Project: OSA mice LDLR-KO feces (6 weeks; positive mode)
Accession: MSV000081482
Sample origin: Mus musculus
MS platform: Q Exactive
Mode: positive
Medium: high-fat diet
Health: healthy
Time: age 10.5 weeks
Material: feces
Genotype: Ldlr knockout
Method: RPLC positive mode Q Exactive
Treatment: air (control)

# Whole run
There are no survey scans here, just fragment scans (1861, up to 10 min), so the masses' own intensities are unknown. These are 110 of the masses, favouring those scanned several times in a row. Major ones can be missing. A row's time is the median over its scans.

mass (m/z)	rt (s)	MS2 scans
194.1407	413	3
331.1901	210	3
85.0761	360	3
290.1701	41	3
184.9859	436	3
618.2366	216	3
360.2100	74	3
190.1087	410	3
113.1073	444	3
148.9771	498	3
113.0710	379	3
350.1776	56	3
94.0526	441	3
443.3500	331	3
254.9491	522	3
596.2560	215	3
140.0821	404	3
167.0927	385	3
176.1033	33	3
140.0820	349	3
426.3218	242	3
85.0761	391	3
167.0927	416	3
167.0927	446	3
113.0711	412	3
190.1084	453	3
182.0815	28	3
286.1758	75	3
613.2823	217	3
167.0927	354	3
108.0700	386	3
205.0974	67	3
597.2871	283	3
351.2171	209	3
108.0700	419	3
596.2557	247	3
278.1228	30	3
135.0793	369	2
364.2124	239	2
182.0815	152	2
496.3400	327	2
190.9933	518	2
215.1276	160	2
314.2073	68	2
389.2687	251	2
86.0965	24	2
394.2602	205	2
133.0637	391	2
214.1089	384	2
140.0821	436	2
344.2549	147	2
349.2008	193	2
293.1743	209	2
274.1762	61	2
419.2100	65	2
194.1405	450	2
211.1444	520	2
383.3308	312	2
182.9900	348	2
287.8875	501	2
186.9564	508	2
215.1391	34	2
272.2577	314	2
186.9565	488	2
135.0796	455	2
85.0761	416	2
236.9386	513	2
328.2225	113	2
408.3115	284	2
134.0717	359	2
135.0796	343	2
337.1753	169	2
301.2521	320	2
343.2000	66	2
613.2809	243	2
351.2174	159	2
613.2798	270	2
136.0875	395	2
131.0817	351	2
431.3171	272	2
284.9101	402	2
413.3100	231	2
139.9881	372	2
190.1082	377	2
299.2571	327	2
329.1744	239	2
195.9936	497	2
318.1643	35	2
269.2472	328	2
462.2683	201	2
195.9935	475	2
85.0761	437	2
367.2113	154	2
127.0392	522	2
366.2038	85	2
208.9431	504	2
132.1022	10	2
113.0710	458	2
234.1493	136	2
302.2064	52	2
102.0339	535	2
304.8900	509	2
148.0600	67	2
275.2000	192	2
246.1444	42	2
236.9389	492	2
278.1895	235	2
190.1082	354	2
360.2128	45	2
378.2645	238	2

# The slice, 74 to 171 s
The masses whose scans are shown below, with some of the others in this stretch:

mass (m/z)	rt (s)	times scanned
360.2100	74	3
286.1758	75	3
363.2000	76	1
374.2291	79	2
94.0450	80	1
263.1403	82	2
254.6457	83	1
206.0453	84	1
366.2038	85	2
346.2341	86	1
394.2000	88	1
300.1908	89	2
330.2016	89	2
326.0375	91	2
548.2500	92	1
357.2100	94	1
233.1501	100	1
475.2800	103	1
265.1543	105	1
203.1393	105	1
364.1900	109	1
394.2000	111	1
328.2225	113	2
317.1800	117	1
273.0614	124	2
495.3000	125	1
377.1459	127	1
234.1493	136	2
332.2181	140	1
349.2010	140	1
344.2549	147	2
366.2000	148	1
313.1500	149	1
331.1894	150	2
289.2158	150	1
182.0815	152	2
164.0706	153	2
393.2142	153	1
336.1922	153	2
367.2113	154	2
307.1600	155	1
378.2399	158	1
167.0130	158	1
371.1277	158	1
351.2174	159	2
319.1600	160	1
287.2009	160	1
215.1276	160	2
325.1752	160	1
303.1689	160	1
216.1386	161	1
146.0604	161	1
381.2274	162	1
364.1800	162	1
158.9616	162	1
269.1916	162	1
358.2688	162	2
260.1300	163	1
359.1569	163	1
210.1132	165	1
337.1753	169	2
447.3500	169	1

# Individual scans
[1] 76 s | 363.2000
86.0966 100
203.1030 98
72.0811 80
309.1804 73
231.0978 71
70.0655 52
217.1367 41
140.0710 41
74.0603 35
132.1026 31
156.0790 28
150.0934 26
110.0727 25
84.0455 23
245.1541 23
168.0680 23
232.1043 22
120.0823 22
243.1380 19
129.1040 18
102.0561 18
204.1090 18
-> Fragments with one fitting formula: 132.1026 C6H14NO2+, 102.0561 C4H8NO2+, 86.0966 C5H12N+, 84.0455 C4H6NO+, 74.0603 C3H8NO+, 72.0811 C4H10N+, 70.0655 C4H8N+.

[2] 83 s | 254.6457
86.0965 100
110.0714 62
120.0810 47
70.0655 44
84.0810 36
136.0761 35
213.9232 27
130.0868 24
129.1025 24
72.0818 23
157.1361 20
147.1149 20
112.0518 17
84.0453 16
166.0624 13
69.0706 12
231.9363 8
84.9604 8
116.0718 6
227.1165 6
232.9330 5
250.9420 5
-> No annotation.

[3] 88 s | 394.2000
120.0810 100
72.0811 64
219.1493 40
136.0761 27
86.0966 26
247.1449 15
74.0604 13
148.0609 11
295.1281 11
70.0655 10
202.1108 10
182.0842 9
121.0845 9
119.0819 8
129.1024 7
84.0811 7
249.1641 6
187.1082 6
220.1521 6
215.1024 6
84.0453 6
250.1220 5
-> [M+H]+ of C19H27N3O6; a weak lead is Val-Phe-Glu, CC(C)C(N)C(=O)NC(Cc1ccccc1)C(=O)NC(CCC(=O)O)C(=O)O or something close to it. (p = 0.55).
Peaks:
  70.0655 = C4H8N+
  72.0811 = C4H10N+
  74.0604 = C3H8NO+
  84.0453 = C4H6NO+
  84.0811 = C5H10N+
  86.0966 = C5H12N+
  119.0819 = C4H11N2O2+
  120.0810 = C8H10N+
  129.1024 = C6H13N2O+
  136.0761 = C8H10NO+
  148.0609 = C5H10NO4+
  187.1082 = C8H15N2O3+
  202.1108 = C12H14N2O+•
  215.1024 = C9H15N2O4+ (loss of C10H13NO2)
  219.1493 = C13H19N2O+ (loss of C6H9NO5)
  247.1449 = C14H19N2O2+ (loss of C5H9NO4)
  250.1220 = C17H16NO+
  295.1281 = C14H19N2O5+ (loss of C5H9NO)

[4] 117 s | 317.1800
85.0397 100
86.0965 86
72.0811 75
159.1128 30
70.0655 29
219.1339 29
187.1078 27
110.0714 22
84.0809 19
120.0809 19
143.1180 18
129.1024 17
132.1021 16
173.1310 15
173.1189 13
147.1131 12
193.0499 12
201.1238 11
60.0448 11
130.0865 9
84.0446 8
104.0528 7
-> Ion formula probably C13H25N4O5+. (p = 0.54).
Peaks:
  60.0448 = C2H6NO+
  70.0655 = C4H8N+
  72.0811 = C4H10N+
  84.0446 = C4H6NO+
  84.0809 = C5H10N+
  85.0397 = C3H5N2O+
  86.0965 = C5H12N+
  110.0714 = C5H8N3+
  120.0809 = C8H10N+ (loss of C5H15N3O5)
  129.1024 = C6H13N2O+ (loss of C7H12N2O4)
  130.0865 = C6H12NO2+ (loss of C7H13N3O3)
  132.1021 = C6H14NO2+ (loss of C7H11N3O3)
  143.1180 = C7H15N2O+ (loss of C6H10N2O4)
  147.1131 = C6H15N2O2+ (loss of C7H10N2O3)
  159.1128 = C7H15N2O2+ (loss of C6H10N2O3)
  173.1189 = C12H15N+•
  187.1078 = C8H15N2O3+ (loss of C5H10N2O2)
  201.1238 = C9H17N2O3+ (loss of C4H8N2O2)
  219.1339 = C9H19N2O4+ (loss of C4H6N2O)

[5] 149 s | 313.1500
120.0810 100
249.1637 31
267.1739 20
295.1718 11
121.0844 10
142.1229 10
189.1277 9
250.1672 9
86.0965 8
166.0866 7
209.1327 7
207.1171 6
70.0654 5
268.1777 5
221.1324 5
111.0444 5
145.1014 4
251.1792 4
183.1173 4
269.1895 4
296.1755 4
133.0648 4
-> Fragments with one fitting formula: 120.0810 C8H10N+, 86.0965 C5H12N+, 70.0654 C4H8N+.

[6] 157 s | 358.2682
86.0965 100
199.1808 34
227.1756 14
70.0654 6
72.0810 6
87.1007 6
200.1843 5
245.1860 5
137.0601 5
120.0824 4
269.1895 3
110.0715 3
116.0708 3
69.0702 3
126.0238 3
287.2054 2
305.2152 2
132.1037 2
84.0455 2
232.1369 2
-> C18H36N3O4+; most likely C18H35N3O4 as [M+H]+. No structure assigned. (p = 0.96).
Structure candidates for C18H35N3O4 [M+H]+, most likely first:
  Leu-leu-leu, CC(C)CC(N)C(=O)NC(CC(C)C)C(=O)NC(CC(C)C)C(=O)O: 0.15
  Ile-Ile-Ile, CCC(C)C(N)C(=O)NC(C(=O)NC(C(=O)O)C(C)CC)C(C)CC: 0.04
  something else: 0.81
Peaks:
  70.0654 = C4H8N+
  72.0810 = C4H10N+
  86.0965 = C5H12N+
  137.0601 = C8H9O2+
  199.1808 = C11H23N2O+ (loss of C7H13NO3)
  227.1756 = C12H23N2O2+ (loss of C6H13NO2)
  245.1860 = C12H25N2O3+ (loss of C6H11NO)

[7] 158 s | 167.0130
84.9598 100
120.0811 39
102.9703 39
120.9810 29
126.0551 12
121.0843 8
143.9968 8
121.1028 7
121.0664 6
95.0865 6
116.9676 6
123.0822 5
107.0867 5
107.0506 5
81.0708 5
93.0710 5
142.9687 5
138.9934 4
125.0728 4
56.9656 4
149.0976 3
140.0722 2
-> Reads as inorganic or metal-containing ion. This scan alone may not settle the call. (p = 0.78)

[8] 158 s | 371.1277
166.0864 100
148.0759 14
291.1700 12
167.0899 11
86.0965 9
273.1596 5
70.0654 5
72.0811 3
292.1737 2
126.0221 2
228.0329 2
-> Ranked ion formulas (unconfirmed): C16H23N2O6S+, score 0.17. Mass differences fit SO3 to 291.1700. Fragments with one fitting formula: 86.0965 C5H12N+.

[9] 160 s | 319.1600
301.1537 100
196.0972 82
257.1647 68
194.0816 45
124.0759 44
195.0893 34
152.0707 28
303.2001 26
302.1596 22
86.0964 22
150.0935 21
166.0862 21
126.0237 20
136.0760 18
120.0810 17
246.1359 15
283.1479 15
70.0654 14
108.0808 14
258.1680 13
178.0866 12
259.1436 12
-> Fragments with one fitting formula: 120.0810 C8H10N+, 108.0808 C7H10N+, 86.0964 C5H12N+, 70.0654 C4H8N+.

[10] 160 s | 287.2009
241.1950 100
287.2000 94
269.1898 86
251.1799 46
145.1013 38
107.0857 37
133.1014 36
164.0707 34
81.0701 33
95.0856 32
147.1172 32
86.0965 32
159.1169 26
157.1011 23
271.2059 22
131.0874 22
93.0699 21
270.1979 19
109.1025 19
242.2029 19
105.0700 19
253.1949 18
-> Mass differences fit H2O to 269.1898, 2 H2O to 251.1799, CH2O2 to 241.1950. Fragments with one fitting formula: 159.1169 C12H15+, 157.1011 C12H13+, 147.1172 C11H15+, 145.1013 C11H13+, 133.1014 C10H13+, 107.0857 C8H11+, 105.0700 C8H9+, 95.0856 C7H11+, 93.0699 C7H9+, 86.0965 C5H12N+, 81.0701 C6H9+.

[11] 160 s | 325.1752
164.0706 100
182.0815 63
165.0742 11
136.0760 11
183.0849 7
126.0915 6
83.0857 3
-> Ion formula probably C16H25N2O5+. This spectrum alone may not be enough to confirm it. (p = 0.72).
Peaks:
  126.0915 = C7H12NO+ (loss of C9H13NO4)
  136.0760 = C8H10NO+ (loss of C8H15NO4)
  164.0706 = C9H10NO2+ (loss of C7H15NO3)
  182.0815 = C9H12NO3+ (loss of C7H13NO2)

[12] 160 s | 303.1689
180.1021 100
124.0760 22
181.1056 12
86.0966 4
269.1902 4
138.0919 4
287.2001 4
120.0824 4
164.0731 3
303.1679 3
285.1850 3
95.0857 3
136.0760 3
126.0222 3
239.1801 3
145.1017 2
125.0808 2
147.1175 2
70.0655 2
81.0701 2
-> Ion formula probably C17H23N2O3+. (p = 0.53).
Peaks:
  86.0966 = C5H12N+
  124.0760 = C7H10NO+ (loss of C10H13NO2)
  180.1021 = C10H14NO2+ (loss of C7H9NO)
  303.1679 = precursor

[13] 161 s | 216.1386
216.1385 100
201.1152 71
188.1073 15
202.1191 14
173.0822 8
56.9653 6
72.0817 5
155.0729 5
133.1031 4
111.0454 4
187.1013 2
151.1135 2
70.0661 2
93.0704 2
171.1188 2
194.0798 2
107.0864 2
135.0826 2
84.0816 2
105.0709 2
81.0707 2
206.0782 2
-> C14H18NO+; most likely C14H17NO as [M+H]+. No structure assigned. (p = 0.87).
Structure candidates for C14H17NO [M+H]+, most likely first:
  6-methoxy-4a-methyl-1,2,3,4-tetrahydrocarbazole, COc1ccc2c(c1)C1(C)CCCCC1=N2: 0.06
  7-methoxy-9-methyl-1,2,3,4-tetrahydrocarbazole, COc1ccc2c3c(n(C)c2c1)CCCC3: 0.05
  8-methoxy-5-methyl-2,3,4,9-tetrahydro-1H-carbazole, COc1ccc(C)c2c3c([nH]c12)CCCC3: 0.05
  COc1cc2c3c(c1)c(C)c(C)n3CCC2: 0.04
  8-methoxy-9-methyl-1,2,3,4-tetrahydrocarbazole, COc1cccc2c3c(n(C)c12)CCCC3: 0.04
  something else: 0.76
Peaks:
  72.0817 = C4H10N+ (loss of C10H8O)
  188.1073 = C12H14NO+ (loss of C2H4)
  201.1152 = C13H15NO+•
  216.1385 = precursor

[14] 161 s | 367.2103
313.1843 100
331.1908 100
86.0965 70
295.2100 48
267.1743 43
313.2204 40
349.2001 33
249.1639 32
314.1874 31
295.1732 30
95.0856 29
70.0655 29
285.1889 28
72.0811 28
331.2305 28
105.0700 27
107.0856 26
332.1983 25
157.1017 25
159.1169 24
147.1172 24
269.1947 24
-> Mass differences fit H2O to 349.2001, 2 H2O to 331.1908. Fragments with one fitting formula: 159.1169 C12H15+, 157.1017 C12H13+, 147.1172 C11H15+, 107.0856 C8H11+, 105.0700 C8H9+, 95.0856 C7H11+, 86.0965 C5H12N+, 72.0811 C4H10N+, 70.0655 C4H8N+.

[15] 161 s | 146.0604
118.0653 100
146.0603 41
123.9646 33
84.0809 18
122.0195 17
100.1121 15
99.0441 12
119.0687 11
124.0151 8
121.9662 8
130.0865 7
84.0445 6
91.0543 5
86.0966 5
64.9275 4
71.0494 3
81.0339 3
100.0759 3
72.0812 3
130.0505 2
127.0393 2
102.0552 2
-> Composition C9H8NO+; not identified further.

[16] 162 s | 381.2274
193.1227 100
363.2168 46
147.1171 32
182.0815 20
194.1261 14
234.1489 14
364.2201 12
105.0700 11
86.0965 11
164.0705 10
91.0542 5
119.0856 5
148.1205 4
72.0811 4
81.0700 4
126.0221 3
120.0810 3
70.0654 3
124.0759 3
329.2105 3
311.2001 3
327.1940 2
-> Mass differences fit H2O to 363.2168. Fragments with one fitting formula: 147.1171 C11H15+, 105.0700 C8H9+, 91.0542 C7H7+, 86.0965 C5H12N+.

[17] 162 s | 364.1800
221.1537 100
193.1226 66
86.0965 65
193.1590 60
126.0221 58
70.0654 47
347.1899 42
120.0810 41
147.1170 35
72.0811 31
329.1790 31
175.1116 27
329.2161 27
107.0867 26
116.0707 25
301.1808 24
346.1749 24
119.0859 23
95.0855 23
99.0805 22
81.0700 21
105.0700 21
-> Fragments with one fitting formula: 147.1170 C11H15+, 120.0810 C8H10N+, 119.0859 C9H11+, 116.0707 C5H10NO2+, 107.0867 C8H11+, 105.0700 C8H9+, 95.0855 C7H11+, 86.0965 C5H12N+, 81.0700 C6H9+, 72.0811 C4H10N+, 70.0654 C4H8N+.

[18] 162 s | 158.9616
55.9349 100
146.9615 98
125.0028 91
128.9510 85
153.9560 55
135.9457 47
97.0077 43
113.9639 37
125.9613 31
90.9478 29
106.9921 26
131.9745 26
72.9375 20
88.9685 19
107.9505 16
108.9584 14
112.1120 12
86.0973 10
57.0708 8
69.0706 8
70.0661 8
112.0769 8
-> Reads as salt cluster ion. (p = 0.80)

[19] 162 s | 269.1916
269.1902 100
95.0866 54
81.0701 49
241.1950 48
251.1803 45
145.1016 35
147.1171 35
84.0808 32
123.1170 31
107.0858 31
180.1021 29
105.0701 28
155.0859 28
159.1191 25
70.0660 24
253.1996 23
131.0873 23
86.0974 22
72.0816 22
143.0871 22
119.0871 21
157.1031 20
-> Mass differences fit H2O to 251.1803. Fragments with one fitting formula: 155.0859 C12H11+, 147.1171 C11H15+, 145.1016 C11H13+, 123.1170 C9H15+, 107.0858 C8H11+, 105.0701 C8H9+, 95.0866 C7H11+, 81.0701 C6H9+.

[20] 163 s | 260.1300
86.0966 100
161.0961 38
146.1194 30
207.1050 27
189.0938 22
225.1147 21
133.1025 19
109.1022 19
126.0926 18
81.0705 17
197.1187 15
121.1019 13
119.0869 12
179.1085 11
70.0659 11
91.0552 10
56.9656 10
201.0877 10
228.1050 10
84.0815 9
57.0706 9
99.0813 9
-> Mass differences fit CH4O to 228.1050. Fragments with one fitting formula: 121.1019 C9H13+, 109.1022 C8H13+, 99.0813 C6H11O+, 91.0552 C7H7+, 86.0966 C5H12N+, 84.0815 C5H10N+, 81.0705 C6H9+, 70.0659 C4H8N+, 57.0706 C4H9+.

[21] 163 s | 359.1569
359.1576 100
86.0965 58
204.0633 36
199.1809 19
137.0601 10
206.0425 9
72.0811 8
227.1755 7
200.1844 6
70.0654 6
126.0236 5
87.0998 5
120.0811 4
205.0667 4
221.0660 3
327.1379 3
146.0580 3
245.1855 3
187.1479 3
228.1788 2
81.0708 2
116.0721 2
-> C17H24N2NaO5+; most likely C17H24N2O5 as [M+Na]+. No structure assigned. (p = 0.76).
Peaks:
  70.0654 = C4H8N+
  72.0811 = C4H10N+
  86.0965 = C5H12N+
  120.0811 = C8H10N+
  137.0601 = C8H9O2+
  146.0580 = C7H9NNaO+
  187.1479 = C14H19+ (loss of C3H5N2NaO5)
  204.0633 = C9H11NNaO3+ (loss of C8H13NO2)
  206.0425 = C8H9NNaO4+ (loss of C9H15NO)
  359.1576 = precursor

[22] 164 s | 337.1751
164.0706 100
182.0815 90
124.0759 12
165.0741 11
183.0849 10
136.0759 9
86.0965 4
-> C17H25N2O5+; most likely C17H24N2O5 as [M+H]+. No structure assigned. This ion alone may not settle the call. (p = 0.73).
Peaks:
  86.0965 = C5H12N+
  124.0759 = C7H10NO+
  136.0759 = C8H10NO+
  164.0706 = C9H10NO2+ (loss of C8H15NO3)
  182.0815 = C9H12NO3+ (loss of C8H13NO2)

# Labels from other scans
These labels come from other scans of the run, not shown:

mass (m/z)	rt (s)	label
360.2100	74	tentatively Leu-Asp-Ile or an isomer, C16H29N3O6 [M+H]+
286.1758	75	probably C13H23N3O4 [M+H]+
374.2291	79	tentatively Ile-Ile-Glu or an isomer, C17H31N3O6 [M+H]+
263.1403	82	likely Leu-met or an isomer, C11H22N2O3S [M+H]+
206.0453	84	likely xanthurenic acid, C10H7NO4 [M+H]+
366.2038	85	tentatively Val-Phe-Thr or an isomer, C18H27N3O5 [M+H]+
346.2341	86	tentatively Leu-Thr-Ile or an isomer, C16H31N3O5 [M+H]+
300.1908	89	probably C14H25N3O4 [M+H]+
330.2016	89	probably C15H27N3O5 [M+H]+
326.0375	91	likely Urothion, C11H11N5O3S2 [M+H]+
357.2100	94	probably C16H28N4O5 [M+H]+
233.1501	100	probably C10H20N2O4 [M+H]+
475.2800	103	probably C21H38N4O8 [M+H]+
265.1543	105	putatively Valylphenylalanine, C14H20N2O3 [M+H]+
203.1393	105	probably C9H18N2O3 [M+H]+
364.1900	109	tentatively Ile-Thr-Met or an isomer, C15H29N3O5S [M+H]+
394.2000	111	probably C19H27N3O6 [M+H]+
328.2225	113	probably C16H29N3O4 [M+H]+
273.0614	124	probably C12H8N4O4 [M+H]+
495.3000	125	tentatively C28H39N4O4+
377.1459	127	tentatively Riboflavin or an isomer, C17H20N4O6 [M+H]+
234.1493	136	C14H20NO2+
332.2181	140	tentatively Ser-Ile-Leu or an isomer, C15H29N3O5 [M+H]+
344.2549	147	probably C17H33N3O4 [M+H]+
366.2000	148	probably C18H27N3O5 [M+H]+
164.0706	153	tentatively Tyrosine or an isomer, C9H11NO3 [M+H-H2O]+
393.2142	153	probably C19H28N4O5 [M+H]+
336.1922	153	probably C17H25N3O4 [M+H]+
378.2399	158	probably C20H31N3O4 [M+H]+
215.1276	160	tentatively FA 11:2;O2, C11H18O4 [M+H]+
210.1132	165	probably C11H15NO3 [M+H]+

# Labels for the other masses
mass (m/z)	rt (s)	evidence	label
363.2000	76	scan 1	unknown
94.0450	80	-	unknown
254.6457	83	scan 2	unknown
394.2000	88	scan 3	tentatively Val-Phe-Glu or an isomer, C19H27N3O6 [M+H]+
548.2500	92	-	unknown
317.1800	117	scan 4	tentatively C13H25N4O5+
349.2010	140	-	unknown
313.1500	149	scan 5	unknown
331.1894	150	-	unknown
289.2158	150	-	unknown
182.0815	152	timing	probably [M+H]+ of the molecule that gives 164.0706 (tentatively Tyrosine or an isomer)
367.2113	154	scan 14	unknown
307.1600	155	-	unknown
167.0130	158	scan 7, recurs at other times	probably an inorganic or metal-containing ion (perhaps background, or a peak's tail)
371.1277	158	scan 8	unknown
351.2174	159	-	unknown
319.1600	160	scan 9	unknown
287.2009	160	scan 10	unknown
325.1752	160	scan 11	tentatively C16H25N2O5+
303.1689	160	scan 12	tentatively C17H23N2O3+
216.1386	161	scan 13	probably C14H17NO [M+H]+
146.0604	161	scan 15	probably C9H8NO+
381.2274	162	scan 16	unknown
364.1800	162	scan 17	unknown
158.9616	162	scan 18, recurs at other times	probably a salt cluster ion (perhaps background, or a peak's tail)
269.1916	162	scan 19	unknown
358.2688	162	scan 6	probably C18H35N3O4 [M+H]+
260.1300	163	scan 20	unknown
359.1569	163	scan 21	probably C17H24N2O5 [M+Na]+
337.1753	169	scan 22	probably C17H24N2O5 [M+H]+
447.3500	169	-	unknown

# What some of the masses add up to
- At 153 s, 2 masses probably come from one molecule, tentatively Tyrosine or an isomer (C9H11NO3): 164.0706 [M+H-H2O]+ and 182.0815 [M+H]+.